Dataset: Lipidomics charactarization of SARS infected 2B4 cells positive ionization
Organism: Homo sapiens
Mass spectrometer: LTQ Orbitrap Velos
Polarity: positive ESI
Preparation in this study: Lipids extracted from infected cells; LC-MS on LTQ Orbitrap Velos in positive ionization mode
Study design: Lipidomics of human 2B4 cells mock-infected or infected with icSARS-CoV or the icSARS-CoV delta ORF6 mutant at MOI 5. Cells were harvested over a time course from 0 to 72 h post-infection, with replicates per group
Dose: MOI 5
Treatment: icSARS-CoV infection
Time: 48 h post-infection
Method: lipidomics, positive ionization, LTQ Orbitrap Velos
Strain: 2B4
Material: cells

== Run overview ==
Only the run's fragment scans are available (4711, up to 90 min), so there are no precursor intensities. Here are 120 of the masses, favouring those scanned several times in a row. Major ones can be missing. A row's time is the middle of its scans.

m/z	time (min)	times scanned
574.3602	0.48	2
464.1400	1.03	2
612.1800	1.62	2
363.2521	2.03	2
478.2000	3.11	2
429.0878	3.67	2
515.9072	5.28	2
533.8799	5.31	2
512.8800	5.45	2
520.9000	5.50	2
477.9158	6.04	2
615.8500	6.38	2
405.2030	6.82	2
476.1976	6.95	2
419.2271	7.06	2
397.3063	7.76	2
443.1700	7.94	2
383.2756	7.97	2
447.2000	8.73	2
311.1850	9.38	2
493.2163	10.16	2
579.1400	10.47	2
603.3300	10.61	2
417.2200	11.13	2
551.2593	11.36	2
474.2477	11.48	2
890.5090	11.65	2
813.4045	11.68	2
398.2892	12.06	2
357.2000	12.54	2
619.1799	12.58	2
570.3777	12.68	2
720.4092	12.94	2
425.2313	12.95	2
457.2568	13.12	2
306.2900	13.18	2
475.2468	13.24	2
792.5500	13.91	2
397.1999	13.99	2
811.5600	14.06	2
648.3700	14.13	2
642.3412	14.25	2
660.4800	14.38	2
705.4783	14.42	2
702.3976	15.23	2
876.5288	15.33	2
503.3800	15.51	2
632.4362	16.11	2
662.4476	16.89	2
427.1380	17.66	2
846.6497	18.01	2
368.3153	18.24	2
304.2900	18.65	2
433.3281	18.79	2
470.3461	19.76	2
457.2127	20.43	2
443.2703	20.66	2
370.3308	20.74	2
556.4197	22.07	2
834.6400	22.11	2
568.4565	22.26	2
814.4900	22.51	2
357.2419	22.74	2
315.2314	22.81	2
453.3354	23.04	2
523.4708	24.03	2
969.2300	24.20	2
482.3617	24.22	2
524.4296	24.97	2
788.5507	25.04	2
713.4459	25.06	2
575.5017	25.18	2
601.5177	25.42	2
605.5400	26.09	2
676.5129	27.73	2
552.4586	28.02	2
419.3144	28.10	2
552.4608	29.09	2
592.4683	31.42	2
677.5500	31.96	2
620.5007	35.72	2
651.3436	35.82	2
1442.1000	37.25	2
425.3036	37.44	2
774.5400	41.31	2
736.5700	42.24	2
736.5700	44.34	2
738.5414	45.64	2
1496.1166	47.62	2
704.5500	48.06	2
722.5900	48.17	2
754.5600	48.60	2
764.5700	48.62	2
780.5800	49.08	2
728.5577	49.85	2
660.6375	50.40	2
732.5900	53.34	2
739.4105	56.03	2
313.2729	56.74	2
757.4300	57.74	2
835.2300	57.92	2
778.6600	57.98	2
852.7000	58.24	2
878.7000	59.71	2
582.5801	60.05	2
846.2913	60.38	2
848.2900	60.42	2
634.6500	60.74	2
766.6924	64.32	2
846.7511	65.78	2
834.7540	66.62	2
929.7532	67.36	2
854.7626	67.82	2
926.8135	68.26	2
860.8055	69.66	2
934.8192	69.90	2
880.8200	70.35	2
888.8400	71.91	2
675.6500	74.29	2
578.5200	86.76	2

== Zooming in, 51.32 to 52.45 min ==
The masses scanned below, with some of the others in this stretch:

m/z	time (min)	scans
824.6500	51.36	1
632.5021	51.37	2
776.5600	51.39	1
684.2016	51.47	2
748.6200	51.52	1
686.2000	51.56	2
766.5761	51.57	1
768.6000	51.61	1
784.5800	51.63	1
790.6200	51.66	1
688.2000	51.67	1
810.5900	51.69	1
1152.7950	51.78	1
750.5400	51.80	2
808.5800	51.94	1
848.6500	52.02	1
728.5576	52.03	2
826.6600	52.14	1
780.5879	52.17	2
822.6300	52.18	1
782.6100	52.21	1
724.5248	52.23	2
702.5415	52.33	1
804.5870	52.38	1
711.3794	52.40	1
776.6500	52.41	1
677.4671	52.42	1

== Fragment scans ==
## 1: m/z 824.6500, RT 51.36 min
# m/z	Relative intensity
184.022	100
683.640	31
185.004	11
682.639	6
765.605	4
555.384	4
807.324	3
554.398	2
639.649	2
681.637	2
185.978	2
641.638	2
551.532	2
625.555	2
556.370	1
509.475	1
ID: Tentative composition C48H91NO7P+. This scan alone may not settle the call.

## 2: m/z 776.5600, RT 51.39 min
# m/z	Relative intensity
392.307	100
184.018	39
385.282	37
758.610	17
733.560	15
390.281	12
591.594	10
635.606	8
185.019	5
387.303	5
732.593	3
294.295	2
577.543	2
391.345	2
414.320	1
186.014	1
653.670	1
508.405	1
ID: Tentative composition C45H79NO7P+. This scan alone may not settle the call.

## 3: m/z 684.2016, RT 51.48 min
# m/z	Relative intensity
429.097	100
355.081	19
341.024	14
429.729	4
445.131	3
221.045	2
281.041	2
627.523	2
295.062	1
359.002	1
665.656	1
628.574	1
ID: Likely siloxane background ion. This scan alone may not settle the call.

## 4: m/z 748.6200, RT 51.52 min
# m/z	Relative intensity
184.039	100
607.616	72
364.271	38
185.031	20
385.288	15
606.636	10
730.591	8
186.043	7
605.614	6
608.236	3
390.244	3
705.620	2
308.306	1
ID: Tentative composition C42H87NO7P+. This scan alone may not settle the call.

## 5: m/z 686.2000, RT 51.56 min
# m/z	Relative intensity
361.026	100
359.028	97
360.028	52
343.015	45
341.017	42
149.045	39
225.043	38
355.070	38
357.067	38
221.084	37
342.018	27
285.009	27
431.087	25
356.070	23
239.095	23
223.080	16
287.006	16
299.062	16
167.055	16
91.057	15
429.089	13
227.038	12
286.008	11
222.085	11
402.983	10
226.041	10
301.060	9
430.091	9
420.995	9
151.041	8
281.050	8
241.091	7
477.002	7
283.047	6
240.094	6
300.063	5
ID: Likely siloxane background ion.

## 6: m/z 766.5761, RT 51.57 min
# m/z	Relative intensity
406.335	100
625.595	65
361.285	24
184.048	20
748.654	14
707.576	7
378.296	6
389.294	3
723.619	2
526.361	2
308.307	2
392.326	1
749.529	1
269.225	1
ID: Tentative composition C44H81NO7P+. This scan alone may not settle the call.
Peaks: 361.285: C20H42O3P+

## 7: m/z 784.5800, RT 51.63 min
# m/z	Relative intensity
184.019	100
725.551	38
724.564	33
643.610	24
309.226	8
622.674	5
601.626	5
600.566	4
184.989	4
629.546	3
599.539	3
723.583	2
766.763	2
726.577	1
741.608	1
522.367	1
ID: Tentative composition C44H83NO8P+. This scan alone may not settle the call. Some main peaks are unassigned, so the spectrum may be mixed.

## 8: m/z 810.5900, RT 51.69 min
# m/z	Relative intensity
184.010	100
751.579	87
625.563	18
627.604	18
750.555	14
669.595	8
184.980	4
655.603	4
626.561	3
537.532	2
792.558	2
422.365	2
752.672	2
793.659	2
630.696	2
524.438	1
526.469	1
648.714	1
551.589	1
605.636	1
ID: Tentative composition C46H83NO8P+. What was isolated is the M+2 isotope of that ion.

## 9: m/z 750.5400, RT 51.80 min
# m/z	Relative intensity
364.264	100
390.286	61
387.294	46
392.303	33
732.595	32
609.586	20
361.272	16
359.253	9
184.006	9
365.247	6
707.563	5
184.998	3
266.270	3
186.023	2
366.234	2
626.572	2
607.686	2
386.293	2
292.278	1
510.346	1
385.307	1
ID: Tentative composition C43H77NO7P+.
Peaks: 609.586: C42H75NO+• | 365.247: C25H33O2+ | 364.264: C25H34NO+ | 361.272: C23H37O3+

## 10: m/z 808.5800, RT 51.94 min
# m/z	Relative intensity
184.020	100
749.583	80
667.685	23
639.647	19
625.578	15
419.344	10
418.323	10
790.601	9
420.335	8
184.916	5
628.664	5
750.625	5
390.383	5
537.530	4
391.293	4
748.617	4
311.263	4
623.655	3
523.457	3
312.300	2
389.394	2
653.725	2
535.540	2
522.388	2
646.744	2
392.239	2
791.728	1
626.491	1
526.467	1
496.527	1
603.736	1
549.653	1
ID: Tentative composition C46H83NO8P+. This scan alone may not settle the call.

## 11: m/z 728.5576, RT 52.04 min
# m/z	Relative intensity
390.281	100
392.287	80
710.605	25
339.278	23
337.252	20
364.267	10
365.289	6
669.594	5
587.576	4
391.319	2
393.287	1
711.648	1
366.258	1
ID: Tentative composition C41H79NO7P+. This scan alone may not settle the call.

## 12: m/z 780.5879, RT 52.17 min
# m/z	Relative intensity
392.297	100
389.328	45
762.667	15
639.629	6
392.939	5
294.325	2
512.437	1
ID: Tentative composition C45H83NO7P+.

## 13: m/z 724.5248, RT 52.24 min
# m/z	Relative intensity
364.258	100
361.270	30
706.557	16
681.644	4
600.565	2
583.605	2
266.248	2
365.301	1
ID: Composition C41H75NO7P+; not identified further. This scan alone may not settle the call.

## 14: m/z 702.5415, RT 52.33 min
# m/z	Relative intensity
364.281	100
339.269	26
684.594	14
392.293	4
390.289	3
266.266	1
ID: Tentative composition C39H77NO7P+. This scan alone may not settle the call.

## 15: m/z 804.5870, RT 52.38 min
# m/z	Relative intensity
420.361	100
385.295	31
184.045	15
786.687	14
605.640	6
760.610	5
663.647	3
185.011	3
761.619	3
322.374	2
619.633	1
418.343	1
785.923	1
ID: Tentative composition C47H83NO7P+. Likely class: Glycerophospholipids. This scan alone may not settle the call.

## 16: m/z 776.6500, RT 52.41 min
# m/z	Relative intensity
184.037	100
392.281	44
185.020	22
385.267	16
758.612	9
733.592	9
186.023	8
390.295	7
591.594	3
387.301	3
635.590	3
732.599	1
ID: A weak lead: PC O-36:0, C44H90NO7P, [M+H]+. This scan alone may not settle the call.
Peaks: 185.020: C4H10O6P+ | 184.037: C4H11NO5P+

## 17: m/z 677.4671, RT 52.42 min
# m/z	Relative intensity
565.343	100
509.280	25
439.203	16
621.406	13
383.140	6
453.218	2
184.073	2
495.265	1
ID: Tentative composition C43H66O4P+.
Peaks: 621.406: C39H58O4P+ (C4H8 lost) | 565.343: C35H50O4P+ | 509.280: C31H42O4P+ | 439.203: C26H32O4P+ | 383.140: C22H24O4P+

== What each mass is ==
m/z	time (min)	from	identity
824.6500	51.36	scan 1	tentatively C48H91NO7P+
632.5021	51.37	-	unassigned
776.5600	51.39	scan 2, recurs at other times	tentatively C45H79NO7P+ (perhaps background, or a peak's tail)
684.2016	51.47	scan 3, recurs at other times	probably a siloxane background ion (perhaps background, or a peak's tail)
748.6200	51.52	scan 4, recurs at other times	tentatively C42H87NO7P+ (perhaps background, or a peak's tail)
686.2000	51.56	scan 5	probably a siloxane background ion
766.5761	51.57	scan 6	tentatively C44H81NO7P+
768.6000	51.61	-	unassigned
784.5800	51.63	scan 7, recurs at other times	tentatively C44H83NO8P+ (the spectrum may be mixed) (perhaps background, or a peak's tail)
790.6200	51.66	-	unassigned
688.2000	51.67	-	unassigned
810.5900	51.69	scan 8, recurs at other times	perhaps an isotope peak of C46H83NO8P+ (perhaps background, or a peak's tail)
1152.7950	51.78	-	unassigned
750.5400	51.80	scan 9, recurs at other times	tentatively C43H77NO7P+ (perhaps background, or a peak's tail)
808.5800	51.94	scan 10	tentatively C46H83NO8P+
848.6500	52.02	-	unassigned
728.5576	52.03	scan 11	tentatively C41H79NO7P+
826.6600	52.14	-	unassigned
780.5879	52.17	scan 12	tentatively C45H83NO7P+
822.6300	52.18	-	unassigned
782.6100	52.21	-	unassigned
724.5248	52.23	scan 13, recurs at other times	probably C41H75NO7P+ (perhaps background, or a peak's tail)
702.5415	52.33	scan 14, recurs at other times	tentatively C39H77NO7P+ (perhaps background, or a peak's tail)
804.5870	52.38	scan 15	tentatively C47H83NO7P+
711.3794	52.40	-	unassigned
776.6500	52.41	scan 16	tentatively PC O-36:0, C44H90NO7P [M+H]+
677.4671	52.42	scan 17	tentatively C43H66O4P+